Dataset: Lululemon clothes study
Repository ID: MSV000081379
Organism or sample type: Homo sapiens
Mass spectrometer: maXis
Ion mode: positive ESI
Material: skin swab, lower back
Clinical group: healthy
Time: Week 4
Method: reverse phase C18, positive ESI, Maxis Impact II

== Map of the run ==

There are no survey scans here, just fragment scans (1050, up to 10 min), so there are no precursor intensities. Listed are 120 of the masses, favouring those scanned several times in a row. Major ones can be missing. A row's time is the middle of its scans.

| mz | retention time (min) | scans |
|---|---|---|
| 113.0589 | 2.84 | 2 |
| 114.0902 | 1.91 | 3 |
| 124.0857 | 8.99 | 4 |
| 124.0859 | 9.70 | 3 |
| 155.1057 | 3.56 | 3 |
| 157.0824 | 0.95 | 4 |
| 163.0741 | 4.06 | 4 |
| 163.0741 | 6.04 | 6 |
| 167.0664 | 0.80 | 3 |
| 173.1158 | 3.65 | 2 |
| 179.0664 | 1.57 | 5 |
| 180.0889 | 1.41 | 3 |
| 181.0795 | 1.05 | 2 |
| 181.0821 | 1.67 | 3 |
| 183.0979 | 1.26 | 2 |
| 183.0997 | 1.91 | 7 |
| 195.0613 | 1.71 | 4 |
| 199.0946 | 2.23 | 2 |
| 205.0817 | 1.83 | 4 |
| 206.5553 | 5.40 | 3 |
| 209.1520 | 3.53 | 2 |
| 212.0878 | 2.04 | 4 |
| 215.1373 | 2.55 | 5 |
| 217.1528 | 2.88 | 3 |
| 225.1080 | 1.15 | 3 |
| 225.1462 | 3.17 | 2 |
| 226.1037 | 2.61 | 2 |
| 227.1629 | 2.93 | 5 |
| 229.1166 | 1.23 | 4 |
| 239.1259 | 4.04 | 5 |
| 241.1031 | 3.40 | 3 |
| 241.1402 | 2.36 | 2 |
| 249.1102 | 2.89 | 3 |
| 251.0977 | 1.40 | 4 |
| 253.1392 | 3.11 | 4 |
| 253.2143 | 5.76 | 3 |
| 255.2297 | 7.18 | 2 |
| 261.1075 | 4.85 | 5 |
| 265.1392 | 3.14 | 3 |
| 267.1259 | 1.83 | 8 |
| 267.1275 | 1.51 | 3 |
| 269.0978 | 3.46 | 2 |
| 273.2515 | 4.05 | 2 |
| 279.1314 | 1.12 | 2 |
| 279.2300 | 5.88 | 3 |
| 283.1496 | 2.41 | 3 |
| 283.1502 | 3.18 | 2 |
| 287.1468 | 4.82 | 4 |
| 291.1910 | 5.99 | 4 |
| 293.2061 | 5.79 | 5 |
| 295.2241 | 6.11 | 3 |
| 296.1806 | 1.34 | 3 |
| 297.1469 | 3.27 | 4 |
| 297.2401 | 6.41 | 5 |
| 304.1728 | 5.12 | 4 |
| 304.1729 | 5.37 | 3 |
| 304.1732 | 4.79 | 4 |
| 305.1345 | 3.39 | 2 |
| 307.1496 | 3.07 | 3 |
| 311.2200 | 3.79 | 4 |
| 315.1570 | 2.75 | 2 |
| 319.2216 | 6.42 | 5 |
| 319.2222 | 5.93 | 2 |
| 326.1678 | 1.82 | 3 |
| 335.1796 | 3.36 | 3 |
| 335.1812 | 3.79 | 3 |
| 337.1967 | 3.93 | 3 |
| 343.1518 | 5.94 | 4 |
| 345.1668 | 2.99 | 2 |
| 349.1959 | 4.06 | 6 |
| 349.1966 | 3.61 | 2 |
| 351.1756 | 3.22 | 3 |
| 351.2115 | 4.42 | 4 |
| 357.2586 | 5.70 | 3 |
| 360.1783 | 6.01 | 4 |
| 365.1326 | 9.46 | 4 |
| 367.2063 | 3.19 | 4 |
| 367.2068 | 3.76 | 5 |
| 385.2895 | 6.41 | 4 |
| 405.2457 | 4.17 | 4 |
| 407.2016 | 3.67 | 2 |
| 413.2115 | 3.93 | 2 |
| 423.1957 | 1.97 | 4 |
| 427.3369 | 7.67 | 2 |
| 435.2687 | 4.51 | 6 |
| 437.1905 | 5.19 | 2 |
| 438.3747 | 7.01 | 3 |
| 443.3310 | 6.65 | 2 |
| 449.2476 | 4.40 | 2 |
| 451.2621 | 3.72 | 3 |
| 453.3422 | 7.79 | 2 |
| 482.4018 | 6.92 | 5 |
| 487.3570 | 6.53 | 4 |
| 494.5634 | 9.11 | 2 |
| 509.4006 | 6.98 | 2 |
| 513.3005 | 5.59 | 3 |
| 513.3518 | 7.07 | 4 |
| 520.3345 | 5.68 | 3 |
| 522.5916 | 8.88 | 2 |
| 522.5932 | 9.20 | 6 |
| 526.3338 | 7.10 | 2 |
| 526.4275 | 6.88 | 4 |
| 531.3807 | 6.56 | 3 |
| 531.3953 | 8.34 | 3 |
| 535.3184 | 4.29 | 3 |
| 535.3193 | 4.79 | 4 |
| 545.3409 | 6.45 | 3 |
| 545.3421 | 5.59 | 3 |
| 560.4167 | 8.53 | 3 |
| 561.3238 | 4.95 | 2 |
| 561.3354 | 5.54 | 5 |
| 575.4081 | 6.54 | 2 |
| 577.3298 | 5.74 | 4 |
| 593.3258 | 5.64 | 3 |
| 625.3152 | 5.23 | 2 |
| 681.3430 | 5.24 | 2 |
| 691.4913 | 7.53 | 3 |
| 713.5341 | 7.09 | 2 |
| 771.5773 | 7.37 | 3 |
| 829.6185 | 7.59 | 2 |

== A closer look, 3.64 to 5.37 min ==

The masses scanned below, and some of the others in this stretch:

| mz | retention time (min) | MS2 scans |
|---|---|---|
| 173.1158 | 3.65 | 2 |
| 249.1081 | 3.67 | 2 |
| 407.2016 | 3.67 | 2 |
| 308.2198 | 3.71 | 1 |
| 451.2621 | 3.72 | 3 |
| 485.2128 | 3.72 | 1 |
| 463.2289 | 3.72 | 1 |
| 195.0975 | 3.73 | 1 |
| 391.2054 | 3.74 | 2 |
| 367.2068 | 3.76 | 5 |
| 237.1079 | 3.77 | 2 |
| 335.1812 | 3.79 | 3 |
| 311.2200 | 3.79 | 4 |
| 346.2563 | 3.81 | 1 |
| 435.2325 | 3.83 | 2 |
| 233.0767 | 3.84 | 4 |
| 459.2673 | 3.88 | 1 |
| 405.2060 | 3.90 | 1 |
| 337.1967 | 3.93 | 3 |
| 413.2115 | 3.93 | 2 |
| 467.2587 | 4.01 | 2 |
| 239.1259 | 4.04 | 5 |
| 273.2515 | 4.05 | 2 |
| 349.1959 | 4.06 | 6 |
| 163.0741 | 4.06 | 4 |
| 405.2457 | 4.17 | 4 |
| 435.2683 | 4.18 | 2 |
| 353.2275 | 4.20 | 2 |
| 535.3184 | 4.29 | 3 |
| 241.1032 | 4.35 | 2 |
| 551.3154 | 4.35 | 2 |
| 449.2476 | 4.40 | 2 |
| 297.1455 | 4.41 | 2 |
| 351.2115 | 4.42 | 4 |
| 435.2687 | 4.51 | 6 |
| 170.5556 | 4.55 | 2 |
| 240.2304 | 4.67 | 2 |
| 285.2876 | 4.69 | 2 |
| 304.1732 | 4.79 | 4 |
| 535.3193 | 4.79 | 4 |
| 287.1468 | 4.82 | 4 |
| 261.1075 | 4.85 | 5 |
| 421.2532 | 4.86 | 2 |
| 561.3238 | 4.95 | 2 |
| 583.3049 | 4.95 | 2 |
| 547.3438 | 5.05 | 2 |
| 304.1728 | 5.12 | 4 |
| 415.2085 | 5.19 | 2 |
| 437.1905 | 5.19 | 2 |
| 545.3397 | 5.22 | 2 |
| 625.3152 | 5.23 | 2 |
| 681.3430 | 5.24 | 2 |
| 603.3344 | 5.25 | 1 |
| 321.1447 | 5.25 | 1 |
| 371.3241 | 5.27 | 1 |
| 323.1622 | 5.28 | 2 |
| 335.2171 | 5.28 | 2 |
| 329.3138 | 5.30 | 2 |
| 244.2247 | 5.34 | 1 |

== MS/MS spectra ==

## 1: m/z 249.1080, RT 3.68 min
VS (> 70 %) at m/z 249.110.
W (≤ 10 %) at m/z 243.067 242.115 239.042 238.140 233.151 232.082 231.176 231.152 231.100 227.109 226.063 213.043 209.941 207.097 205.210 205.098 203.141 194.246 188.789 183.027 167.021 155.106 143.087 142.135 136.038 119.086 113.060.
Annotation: Composition C12H18NaO4+; not identified further. This ion alone may not settle the call.

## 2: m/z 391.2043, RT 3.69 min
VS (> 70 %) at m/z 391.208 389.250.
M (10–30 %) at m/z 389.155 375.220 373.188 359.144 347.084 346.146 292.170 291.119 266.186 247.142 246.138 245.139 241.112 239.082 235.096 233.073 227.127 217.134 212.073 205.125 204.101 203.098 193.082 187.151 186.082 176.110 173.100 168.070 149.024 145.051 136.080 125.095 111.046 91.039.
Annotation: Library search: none. No formula scored well. Precursor loses C2H7N to 346.146. By mass alone: 111.046 C6H7O2+.

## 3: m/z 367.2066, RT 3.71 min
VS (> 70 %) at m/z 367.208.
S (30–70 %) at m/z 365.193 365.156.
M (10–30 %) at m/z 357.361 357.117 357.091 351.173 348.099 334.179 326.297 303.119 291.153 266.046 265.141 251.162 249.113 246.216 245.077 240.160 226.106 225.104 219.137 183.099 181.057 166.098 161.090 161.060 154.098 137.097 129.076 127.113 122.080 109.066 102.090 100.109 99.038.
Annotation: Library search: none. No formula scored well. By mass alone: 161.090 C6H13N2O3+, 122.080 C4H12NO3+, 109.066 C7H9O+.

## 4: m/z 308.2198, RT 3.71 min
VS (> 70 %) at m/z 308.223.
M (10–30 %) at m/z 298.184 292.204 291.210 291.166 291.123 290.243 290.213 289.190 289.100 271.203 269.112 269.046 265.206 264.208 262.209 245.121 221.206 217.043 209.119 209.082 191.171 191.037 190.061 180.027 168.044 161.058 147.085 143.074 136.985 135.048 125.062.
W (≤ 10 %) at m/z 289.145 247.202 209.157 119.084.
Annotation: Ion formula probably C18H30NO3+. This scan alone may not settle the call.

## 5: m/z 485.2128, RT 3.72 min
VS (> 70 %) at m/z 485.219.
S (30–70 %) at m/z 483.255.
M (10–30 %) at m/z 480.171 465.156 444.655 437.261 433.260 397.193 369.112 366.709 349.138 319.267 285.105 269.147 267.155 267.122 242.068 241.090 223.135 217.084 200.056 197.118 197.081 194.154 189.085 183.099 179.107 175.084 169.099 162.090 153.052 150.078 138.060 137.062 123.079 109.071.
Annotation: Ion formula probably C25H34NaO8+. This ion alone may not settle the call.

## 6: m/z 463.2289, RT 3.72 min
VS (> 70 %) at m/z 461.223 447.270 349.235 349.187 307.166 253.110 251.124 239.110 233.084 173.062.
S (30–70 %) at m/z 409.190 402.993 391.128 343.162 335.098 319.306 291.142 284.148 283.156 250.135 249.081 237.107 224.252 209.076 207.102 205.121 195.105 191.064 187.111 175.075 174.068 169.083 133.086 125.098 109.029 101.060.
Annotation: Ion formula probably C25H35O8+. This scan alone may not settle the call. Much of the strong signal is not assigned to this ion.

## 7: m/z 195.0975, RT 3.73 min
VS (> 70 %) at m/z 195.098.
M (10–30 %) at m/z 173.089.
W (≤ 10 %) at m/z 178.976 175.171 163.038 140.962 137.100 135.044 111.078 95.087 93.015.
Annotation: Composition C9H16NaO3+; not identified further. This ion alone may not settle the call.

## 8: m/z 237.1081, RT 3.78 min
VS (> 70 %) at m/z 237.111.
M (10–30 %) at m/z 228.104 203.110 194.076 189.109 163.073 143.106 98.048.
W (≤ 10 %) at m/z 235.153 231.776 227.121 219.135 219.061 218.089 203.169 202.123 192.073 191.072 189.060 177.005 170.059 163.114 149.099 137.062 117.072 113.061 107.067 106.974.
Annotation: Ion formula probably C11H18NaO4+. This ion alone may not settle the call.

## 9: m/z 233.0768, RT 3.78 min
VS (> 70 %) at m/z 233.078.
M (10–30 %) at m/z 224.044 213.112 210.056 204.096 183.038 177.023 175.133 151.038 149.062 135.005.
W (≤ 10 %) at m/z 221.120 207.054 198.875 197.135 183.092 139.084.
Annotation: Ion formula probably C11H14NaO4+. This ion alone may not settle the call.

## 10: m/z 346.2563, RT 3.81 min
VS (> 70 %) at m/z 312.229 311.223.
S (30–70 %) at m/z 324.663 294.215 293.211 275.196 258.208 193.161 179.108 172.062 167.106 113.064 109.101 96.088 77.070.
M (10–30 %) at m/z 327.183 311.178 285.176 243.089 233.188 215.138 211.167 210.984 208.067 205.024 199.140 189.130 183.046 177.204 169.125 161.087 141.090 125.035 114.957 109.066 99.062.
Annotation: Ion formula probably C18H36NO5+. This scan alone may not settle the call. Much of the strong signal is not assigned to this ion.

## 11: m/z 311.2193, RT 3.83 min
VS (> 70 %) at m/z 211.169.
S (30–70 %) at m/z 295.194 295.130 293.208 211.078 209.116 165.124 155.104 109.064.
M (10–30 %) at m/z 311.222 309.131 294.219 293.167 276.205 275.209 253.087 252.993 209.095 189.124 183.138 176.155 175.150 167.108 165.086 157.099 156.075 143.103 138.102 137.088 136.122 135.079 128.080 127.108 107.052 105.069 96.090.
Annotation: Composition C18H31O4+; not identified further. This scan alone may not settle the call. Much of the strong signal is not assigned to this ion.

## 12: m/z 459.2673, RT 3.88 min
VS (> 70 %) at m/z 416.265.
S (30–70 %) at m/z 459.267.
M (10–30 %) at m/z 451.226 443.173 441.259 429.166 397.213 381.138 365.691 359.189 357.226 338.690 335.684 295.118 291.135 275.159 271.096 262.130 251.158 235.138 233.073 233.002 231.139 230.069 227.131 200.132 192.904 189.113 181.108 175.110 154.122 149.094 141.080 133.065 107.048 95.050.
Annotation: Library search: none. Formula candidates: C22H39N2O8+ 0.25. Precursor loses H2O to 441.259, HNCO to 416.265.

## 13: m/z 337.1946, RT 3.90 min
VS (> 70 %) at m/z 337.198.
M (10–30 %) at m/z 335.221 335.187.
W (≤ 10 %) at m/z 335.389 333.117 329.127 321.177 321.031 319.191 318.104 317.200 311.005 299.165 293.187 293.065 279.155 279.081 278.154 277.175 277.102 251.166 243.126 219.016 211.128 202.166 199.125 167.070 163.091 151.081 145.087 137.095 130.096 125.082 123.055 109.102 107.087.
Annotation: Ion formula probably C15H25N6O3+. This scan alone may not settle the call.

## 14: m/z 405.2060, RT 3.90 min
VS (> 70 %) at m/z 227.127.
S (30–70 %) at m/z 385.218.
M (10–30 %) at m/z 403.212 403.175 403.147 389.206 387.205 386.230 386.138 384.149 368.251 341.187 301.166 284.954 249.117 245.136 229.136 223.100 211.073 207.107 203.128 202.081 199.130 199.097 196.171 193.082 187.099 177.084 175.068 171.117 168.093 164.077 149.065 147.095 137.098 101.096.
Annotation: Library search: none. No formula scored well. Precursor loses CH2O2 + H2O to 341.187.

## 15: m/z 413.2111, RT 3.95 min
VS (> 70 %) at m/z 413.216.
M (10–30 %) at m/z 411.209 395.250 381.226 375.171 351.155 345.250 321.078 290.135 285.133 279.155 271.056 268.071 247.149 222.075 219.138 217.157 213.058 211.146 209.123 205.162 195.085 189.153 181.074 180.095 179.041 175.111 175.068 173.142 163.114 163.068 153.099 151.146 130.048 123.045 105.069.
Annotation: Ion formula probably C19H34NaO8+. This ion alone may not settle the call.

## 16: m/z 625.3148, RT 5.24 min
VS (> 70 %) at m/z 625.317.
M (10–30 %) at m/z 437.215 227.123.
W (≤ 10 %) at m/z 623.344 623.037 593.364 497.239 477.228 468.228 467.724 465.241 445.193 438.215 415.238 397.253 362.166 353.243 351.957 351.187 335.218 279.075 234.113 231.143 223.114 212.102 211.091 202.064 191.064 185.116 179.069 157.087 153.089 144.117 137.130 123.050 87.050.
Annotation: Ion formula probably C30H50NaO12+.

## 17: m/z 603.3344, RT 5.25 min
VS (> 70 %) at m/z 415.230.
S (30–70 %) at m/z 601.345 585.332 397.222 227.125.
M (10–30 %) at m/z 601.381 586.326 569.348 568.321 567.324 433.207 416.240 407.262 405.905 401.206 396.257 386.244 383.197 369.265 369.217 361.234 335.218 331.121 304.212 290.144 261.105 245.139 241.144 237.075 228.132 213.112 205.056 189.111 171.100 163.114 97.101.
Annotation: Ion formula probably C30H51O12+.

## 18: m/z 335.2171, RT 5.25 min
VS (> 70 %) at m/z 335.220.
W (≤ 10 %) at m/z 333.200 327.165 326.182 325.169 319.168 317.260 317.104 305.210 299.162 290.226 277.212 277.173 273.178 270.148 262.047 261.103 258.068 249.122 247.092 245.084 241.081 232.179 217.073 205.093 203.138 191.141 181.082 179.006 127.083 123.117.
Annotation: Ion formula probably C18H32NaO4+. This ion alone may not settle the call.

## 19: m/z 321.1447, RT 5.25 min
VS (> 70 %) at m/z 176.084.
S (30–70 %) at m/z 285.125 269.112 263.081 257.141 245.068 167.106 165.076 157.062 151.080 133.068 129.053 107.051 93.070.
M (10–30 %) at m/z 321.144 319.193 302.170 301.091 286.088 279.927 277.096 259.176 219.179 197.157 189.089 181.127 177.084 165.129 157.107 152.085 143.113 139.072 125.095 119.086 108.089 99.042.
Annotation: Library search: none. No formula scored well. Precursor loses 2 H2O to 285.125. By mass alone: 165.129 C11H17O+.

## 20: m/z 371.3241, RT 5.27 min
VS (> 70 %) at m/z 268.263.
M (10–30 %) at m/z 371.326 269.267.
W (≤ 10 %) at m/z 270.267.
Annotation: Ion formula probably C21H43N2O3+. This scan alone may not settle the call.

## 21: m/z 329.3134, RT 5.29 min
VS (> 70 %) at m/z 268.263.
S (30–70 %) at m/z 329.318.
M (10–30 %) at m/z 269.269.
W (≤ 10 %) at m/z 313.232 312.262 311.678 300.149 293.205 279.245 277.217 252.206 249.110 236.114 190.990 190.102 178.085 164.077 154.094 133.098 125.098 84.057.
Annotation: C19H41N2O2+; most likely C19H40N2O2 as [M+H]+. No structure assigned. This scan alone may not settle the call.
Candidates for C19H40N2O2 [M+H]+, with the chance of each:
  33% N,N-dimethyl-3-(tetradecanoylamino)propan-1-amine oxide, CCCCCCCCCCCCCC(=O)NCCC[N+](C)(C)[O-]
  3% 6-(2-hydroxyethylamino)-N-undecylhexanamide, CCCCCCCCCCCNC(=O)CCCCCNCCO
  64% other

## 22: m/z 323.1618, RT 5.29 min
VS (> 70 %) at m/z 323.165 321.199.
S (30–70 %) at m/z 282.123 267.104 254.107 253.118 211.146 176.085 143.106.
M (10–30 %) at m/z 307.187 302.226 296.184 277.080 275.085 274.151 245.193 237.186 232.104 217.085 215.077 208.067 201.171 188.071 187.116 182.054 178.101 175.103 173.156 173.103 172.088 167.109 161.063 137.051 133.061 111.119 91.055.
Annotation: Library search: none. No formula scored well. By mass alone: 173.156 C10H21O2+, 111.119 C8H15+.

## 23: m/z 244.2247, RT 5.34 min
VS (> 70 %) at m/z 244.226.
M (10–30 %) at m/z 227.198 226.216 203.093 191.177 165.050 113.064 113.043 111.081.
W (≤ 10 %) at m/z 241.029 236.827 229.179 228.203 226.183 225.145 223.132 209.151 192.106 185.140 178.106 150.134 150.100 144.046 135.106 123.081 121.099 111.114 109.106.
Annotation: Ion formula probably C14H30NO2+. This scan alone may not settle the call.

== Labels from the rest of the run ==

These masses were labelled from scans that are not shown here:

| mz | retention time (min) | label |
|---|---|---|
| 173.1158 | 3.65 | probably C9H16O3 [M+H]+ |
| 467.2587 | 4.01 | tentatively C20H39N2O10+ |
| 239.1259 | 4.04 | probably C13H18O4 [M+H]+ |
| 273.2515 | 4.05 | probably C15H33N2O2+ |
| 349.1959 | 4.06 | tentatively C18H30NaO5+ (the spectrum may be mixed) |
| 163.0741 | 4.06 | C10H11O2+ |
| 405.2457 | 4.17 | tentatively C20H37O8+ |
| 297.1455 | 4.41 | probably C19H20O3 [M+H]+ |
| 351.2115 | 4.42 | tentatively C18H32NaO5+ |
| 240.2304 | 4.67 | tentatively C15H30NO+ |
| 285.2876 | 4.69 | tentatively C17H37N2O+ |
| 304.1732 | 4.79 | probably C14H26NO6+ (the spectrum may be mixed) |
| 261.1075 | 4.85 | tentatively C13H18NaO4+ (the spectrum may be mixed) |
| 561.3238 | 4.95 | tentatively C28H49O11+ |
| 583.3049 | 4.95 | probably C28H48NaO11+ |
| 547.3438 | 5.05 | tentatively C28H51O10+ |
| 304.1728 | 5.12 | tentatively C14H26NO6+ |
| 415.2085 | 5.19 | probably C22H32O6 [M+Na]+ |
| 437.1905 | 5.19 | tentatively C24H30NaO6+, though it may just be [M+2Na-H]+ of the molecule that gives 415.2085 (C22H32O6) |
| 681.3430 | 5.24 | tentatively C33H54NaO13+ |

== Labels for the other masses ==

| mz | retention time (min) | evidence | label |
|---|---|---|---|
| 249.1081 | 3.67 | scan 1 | probably C12H18NaO4+ |
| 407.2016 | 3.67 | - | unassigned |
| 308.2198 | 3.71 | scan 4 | tentatively C18H30NO3+ |
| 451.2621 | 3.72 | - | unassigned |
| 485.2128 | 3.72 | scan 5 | tentatively C25H34NaO8+ |
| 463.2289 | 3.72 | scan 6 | tentatively C25H35O8+ (the spectrum may be mixed) |
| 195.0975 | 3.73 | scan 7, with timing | probably [M+Na]+ of the molecule that gives 173.1158 (C9H16O3) |
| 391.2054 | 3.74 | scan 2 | unassigned |
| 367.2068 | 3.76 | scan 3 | unassigned |
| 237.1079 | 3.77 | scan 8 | tentatively C11H18NaO4+ |
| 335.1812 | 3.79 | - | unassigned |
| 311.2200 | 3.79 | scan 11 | probably C18H31O4+ (the spectrum may be mixed) |
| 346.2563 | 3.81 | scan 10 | tentatively C18H36NO5+ (the spectrum may be mixed) |
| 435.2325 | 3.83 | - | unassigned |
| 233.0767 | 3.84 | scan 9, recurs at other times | tentatively C11H14NaO4+ (perhaps background, or a peak's tail) |
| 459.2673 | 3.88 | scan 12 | unassigned |
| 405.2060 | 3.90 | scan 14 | unassigned |
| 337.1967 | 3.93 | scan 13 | tentatively C15H25N6O3+ |
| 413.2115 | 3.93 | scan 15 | tentatively C19H34NaO8+ |
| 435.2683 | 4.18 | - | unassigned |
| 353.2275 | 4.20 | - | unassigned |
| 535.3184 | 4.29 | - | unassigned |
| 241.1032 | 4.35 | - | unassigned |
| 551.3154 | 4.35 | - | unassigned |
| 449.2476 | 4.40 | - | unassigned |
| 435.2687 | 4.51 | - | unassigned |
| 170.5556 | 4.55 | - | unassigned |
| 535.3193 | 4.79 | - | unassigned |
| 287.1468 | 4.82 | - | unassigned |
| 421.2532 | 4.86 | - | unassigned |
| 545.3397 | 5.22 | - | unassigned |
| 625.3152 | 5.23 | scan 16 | tentatively C30H50NaO12+ |
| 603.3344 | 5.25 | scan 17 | tentatively C30H51O12+ |
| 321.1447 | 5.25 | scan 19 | unassigned |
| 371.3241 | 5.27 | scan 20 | tentatively C21H43N2O3+ |
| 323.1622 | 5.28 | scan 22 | unassigned |
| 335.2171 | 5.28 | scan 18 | tentatively C18H32NaO4+ |
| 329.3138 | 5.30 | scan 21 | probably C19H40N2O2 [M+H]+ |
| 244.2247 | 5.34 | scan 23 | tentatively C14H30NO2+ |

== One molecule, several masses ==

- At 3.65 min, 2 masses probably come from one molecule, C9H16O3: 173.1158 [M+H]+ and 195.0975 [M+Na]+.